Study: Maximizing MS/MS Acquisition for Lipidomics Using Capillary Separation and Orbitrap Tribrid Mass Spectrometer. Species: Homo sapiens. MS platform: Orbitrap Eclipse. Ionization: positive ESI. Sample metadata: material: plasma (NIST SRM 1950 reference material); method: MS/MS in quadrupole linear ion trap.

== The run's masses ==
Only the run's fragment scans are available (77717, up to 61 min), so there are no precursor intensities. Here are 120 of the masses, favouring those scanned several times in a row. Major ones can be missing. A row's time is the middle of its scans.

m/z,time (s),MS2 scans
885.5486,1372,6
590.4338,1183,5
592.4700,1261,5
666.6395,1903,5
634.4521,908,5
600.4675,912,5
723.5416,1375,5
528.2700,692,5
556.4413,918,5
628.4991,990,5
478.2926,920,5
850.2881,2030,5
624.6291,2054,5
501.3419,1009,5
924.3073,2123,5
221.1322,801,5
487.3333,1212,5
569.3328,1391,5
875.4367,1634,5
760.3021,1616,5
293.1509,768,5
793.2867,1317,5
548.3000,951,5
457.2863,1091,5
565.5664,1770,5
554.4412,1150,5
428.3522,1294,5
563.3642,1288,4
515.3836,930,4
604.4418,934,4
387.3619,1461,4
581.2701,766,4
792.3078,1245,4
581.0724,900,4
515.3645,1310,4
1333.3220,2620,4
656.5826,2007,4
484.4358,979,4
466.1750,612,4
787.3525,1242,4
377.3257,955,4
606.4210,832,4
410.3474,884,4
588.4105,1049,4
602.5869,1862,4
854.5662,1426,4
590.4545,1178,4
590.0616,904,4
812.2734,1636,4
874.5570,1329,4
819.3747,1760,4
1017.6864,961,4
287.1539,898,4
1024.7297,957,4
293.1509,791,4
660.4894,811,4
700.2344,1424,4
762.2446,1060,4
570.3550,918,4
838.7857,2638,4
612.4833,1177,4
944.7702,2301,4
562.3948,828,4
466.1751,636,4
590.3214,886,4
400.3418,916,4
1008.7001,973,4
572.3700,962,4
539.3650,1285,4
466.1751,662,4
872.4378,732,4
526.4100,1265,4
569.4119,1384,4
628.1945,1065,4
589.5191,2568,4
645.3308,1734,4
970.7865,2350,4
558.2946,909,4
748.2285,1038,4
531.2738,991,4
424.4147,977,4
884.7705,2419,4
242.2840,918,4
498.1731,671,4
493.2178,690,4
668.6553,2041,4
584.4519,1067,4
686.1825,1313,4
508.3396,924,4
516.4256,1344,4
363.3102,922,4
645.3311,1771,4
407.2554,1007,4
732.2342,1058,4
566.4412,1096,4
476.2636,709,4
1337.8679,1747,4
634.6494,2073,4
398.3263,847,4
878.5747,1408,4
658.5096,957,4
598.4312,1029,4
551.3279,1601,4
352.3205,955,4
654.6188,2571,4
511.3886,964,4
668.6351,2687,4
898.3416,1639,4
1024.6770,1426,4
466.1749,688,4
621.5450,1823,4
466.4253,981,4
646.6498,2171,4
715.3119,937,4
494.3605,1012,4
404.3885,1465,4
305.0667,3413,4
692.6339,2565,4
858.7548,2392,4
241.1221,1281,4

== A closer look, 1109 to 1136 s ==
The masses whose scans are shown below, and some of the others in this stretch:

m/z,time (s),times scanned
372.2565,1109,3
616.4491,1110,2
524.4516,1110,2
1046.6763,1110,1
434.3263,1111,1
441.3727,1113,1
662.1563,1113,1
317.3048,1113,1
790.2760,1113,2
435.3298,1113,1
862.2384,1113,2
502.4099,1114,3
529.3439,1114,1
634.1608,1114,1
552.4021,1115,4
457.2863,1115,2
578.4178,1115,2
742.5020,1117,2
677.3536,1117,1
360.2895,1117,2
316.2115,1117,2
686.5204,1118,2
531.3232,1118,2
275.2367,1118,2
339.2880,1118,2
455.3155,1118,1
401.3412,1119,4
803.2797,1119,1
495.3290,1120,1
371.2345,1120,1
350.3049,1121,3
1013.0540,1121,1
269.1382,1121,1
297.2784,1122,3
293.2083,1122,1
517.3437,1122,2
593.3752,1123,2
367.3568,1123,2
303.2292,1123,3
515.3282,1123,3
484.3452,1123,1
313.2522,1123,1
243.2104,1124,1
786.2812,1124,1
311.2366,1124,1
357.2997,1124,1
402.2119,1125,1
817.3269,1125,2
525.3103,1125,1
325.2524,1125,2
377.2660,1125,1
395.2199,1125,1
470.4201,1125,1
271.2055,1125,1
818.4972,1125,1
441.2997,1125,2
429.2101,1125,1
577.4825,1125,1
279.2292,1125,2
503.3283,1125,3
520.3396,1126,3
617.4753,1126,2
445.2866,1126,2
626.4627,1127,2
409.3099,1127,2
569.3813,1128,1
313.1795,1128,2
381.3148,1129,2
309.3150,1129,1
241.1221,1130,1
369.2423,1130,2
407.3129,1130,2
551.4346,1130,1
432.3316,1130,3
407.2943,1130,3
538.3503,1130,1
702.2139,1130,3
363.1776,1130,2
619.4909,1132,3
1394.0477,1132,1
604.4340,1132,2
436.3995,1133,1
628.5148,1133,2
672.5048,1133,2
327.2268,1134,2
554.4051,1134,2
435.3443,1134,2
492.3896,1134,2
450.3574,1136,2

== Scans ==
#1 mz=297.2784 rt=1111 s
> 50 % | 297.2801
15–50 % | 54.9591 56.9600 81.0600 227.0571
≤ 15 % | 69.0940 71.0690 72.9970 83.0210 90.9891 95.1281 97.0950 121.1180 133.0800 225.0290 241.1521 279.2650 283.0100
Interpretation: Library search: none. Formula: undetermined.

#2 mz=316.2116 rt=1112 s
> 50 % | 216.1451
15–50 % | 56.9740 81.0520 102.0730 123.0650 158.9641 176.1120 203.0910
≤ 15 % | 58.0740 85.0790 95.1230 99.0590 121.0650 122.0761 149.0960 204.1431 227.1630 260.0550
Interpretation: Ion formula probably C16H30NO5+. Some main peaks are unassigned, so the spectrum may be mixed.

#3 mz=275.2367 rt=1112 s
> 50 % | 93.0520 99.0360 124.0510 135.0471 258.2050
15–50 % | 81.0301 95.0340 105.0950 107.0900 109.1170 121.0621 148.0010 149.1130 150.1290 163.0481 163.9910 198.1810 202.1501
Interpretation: Ion formula probably C19H31O+. This scan alone may not settle the call. Some main peaks are unassigned, so the spectrum may be mixed.

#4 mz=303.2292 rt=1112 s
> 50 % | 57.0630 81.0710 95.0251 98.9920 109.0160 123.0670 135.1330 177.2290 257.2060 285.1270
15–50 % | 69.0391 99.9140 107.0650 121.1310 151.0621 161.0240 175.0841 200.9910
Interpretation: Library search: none. Formula: undetermined.

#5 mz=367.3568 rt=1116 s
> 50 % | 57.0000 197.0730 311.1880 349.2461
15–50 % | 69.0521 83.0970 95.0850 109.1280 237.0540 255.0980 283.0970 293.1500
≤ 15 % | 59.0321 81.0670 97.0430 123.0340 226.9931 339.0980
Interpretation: Ion formula probably C24H47O2+. Some main peaks are unassigned, so the spectrum may be mixed.

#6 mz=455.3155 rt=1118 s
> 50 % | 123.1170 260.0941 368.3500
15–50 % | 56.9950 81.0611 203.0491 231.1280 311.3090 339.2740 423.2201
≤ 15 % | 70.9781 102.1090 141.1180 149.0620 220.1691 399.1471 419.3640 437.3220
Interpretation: Ion formula probably C29H43O4+.

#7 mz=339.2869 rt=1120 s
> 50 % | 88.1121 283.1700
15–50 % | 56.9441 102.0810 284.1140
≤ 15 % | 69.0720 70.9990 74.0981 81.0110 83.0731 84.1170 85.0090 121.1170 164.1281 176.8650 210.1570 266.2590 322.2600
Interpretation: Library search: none. Formula: undetermined.

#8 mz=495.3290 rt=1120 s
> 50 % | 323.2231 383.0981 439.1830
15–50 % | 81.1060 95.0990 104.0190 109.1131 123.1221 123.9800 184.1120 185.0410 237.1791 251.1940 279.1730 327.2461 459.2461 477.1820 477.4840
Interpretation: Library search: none. Formula: undetermined.

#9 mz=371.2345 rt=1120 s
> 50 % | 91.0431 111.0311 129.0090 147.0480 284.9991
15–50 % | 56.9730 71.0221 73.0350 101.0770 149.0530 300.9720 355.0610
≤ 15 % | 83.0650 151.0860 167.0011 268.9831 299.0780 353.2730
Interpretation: Ion formula probably C22H36KO2+. Another ion of the same compound would help confirm this. Some main peaks are unassigned, so the spectrum may be mixed.

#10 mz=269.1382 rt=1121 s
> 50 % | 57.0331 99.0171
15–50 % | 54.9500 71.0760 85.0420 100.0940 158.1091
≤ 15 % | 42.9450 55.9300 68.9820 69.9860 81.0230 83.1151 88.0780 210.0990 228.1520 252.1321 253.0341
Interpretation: Ion formula probably C14H21O5+. Some main peaks are unassigned, so the spectrum may be mixed.

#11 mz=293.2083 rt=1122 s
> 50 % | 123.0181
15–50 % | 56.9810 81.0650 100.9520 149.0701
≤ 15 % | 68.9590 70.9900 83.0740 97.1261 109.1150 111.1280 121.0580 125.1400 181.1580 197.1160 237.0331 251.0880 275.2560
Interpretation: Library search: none. Formula: undetermined.

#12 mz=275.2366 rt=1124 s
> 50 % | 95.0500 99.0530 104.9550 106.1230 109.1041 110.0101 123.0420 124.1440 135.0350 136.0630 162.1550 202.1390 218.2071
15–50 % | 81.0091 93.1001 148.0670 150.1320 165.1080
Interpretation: Ion formula probably C19H31O+. This scan alone may not settle the call. Some main peaks are unassigned, so the spectrum may be mixed.

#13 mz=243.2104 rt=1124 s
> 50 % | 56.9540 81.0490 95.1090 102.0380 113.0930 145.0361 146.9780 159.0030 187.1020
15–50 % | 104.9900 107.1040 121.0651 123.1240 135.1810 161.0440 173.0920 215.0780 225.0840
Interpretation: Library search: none. Formula: undetermined.

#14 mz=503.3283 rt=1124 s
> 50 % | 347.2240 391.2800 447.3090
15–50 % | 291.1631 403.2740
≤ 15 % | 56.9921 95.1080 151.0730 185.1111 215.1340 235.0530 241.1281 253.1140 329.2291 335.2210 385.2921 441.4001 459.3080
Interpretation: The ion is C30H48O4P+. This scan alone may not settle the call. Some main peaks are unassigned, so the spectrum may be mixed.

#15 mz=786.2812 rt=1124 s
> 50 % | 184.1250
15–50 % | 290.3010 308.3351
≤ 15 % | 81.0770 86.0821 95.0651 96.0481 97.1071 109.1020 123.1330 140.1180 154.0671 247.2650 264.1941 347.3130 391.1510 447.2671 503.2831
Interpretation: Fragment formulas: 503.2831 C25H43O10+, 447.2671 C33H35O+. Ion formula probably C35H48NO19+. (p = 0.79)

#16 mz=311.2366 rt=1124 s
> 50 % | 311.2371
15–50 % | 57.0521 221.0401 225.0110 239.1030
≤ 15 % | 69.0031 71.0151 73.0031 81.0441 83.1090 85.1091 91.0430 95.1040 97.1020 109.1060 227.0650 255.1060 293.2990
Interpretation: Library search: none. Formula: undetermined.

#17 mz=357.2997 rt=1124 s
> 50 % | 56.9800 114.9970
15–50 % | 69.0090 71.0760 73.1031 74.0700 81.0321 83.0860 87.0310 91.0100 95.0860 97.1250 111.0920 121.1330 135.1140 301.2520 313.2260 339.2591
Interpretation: Ion formula probably C21H41O4+. Some main peaks are unassigned, so the spectrum may be mixed.

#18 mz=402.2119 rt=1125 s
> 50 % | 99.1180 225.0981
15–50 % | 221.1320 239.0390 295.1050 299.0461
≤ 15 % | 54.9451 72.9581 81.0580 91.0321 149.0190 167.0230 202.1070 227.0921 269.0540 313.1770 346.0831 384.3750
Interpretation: Reads as siloxane background ion. This scan alone may not settle the call. (p = 0.93)

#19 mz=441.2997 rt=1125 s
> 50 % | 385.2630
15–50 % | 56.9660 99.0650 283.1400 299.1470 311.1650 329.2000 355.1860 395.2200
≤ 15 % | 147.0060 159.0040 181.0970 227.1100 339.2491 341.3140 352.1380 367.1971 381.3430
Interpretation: Ion formula probably C28H41O4+. This scan alone may not settle the call. Some main peaks are unassigned, so the spectrum may be mixed.

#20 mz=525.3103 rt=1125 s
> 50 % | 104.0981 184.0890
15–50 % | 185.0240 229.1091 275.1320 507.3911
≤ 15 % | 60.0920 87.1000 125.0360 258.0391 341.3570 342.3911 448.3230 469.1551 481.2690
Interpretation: The ion is C30H47NaO4P+. Another ion of the same compound would help confirm this.

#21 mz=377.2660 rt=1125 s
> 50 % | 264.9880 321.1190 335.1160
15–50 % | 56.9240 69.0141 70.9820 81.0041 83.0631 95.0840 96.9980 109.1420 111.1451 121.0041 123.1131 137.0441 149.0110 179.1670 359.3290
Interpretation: The ion is C21H38NaO4+. Another ion of the same compound would help confirm this.

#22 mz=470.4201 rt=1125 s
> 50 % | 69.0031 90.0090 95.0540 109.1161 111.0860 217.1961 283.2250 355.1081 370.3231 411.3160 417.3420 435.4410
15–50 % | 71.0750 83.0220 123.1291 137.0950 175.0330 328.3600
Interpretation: Ion formula probably C28H56NO4+.

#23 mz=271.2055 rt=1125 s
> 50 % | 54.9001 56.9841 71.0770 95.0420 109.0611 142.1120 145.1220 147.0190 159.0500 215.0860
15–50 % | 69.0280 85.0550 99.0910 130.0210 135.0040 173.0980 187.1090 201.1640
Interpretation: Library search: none. Formula: undetermined.

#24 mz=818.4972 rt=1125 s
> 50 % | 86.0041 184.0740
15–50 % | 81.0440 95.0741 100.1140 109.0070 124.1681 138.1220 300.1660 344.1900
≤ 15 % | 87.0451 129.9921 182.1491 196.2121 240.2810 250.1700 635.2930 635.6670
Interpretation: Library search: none. Formula: undetermined.

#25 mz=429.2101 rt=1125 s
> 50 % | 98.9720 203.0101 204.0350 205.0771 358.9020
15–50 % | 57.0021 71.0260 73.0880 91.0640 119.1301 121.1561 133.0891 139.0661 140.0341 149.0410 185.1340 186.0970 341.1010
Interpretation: Ion formula probably C20H38NaO4S2+. Another ion of the same compound would help confirm this. Some main peaks are unassigned, so the spectrum may be mixed.

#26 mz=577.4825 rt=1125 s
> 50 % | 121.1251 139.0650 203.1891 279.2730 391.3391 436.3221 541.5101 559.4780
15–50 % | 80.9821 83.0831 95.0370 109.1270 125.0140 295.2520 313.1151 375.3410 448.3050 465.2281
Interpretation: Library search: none. Formula: undetermined.

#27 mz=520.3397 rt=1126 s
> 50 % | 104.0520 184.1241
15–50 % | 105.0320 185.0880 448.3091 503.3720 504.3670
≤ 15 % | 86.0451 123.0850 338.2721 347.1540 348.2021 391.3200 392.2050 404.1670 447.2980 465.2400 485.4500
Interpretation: The ion is C26H51NO7P+. This scan alone may not settle the call. Some main peaks are unassigned, so the spectrum may be mixed.

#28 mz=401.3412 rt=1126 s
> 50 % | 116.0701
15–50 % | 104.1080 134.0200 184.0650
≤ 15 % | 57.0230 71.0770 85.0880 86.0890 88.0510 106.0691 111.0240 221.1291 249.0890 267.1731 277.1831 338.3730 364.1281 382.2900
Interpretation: The ion is C27H45O2+. This scan alone may not settle the call. Some main peaks are unassigned, so the spectrum may be mixed.

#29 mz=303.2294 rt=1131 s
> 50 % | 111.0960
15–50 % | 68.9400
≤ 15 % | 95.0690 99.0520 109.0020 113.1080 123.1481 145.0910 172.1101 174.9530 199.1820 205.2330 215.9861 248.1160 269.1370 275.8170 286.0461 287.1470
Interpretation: Ion formula probably C18H32NaO2+. Another ion of the same compound would help confirm this. Some main peaks are unassigned, so the spectrum may be mixed.

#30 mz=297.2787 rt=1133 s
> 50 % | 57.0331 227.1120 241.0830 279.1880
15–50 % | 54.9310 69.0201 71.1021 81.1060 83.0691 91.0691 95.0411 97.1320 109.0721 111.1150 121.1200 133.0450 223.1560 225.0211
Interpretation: Ion formula probably C19H37O2+. Some main peaks are unassigned, so the spectrum may be mixed.

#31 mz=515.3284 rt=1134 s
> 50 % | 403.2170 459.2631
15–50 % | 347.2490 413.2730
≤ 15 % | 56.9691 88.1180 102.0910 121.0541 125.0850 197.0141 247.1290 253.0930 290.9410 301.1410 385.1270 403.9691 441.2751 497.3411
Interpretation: Ion formula probably C31H48O4P+. This scan alone may not settle the call.

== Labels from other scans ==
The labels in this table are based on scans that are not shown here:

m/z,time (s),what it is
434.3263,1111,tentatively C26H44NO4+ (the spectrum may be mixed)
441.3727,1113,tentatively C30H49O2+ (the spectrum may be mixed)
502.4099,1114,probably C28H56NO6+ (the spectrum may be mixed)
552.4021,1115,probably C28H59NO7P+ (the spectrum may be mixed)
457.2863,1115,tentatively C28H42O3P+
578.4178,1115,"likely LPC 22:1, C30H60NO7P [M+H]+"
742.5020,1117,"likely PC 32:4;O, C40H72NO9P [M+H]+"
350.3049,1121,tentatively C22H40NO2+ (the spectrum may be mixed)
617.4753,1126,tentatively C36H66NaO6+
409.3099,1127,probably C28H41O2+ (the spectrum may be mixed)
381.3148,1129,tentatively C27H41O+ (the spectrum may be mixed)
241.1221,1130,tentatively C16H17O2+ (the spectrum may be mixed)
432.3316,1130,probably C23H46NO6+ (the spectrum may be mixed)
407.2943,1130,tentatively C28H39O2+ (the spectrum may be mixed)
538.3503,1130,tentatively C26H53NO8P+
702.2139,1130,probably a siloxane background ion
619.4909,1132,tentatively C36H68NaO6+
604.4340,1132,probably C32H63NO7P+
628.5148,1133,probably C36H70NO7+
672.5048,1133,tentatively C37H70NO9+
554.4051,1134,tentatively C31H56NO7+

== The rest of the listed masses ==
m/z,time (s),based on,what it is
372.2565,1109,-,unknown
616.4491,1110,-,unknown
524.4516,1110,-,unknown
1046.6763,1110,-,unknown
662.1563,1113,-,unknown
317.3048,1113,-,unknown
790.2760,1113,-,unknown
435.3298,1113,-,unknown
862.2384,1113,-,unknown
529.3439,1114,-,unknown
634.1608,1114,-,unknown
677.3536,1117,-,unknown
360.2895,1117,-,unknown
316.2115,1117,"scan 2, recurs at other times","tentatively C16H30NO5+ (the spectrum may be mixed) (perhaps background, or a peak's tail)"
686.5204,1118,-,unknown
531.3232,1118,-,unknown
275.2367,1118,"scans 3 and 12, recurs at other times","tentatively C19H31O+ (the spectrum may be mixed) (perhaps background, or a peak's tail)"
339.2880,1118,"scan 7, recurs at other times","unknown (perhaps background, or a peak's tail)"
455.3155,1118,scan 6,tentatively C29H43O4+
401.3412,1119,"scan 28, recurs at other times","probably C27H45O2+ (the spectrum may be mixed) (perhaps background, or a peak's tail)"
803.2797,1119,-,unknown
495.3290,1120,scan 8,unknown
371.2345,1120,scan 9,tentatively C22H36KO2+ (the spectrum may be mixed)
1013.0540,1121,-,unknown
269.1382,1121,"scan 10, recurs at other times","tentatively C14H21O5+ (the spectrum may be mixed) (perhaps background, or a peak's tail)"
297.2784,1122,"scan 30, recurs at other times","tentatively C19H37O2+ (the spectrum may be mixed) (perhaps background, or a peak's tail)"
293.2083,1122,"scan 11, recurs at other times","unknown (perhaps background, or a peak's tail)"
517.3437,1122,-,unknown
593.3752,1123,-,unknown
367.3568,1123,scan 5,tentatively C24H47O2+ (the spectrum may be mixed)
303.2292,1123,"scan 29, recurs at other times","tentatively C18H32NaO2+ (the spectrum may be mixed) (perhaps background, or a peak's tail)"
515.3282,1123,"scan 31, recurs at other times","tentatively C31H48O4P+ (perhaps background, or a peak's tail)"
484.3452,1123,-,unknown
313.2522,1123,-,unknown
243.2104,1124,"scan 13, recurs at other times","unknown (perhaps background, or a peak's tail)"
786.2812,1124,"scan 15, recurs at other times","tentatively C35H48NO19+ (perhaps background, or a peak's tail)"
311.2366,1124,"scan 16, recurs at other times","unknown (perhaps background, or a peak's tail)"
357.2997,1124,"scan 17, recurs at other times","tentatively C21H41O4+ (the spectrum may be mixed) (perhaps background, or a peak's tail)"
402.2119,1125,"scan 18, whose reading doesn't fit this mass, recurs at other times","unknown (perhaps background, or a peak's tail)"
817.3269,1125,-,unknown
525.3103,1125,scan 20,probably C30H47NaO4P+
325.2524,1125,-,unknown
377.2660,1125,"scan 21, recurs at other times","probably C21H38NaO4+ (perhaps background, or a peak's tail)"
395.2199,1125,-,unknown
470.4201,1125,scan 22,tentatively C28H56NO4+
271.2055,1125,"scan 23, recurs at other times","unknown (perhaps background, or a peak's tail)"
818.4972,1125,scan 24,unknown
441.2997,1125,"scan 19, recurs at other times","tentatively C28H41O4+ (the spectrum may be mixed) (perhaps background, or a peak's tail)"
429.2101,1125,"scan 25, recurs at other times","tentatively C20H38NaO4S2+ (the spectrum may be mixed) (perhaps background, or a peak's tail)"
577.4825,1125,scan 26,unknown
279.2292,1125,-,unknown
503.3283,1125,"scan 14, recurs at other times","probably C30H48O4P+ (the spectrum may be mixed) (perhaps background, or a peak's tail)"
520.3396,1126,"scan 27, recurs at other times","probably C26H51NO7P+ (the spectrum may be mixed) (perhaps background, or a peak's tail)"
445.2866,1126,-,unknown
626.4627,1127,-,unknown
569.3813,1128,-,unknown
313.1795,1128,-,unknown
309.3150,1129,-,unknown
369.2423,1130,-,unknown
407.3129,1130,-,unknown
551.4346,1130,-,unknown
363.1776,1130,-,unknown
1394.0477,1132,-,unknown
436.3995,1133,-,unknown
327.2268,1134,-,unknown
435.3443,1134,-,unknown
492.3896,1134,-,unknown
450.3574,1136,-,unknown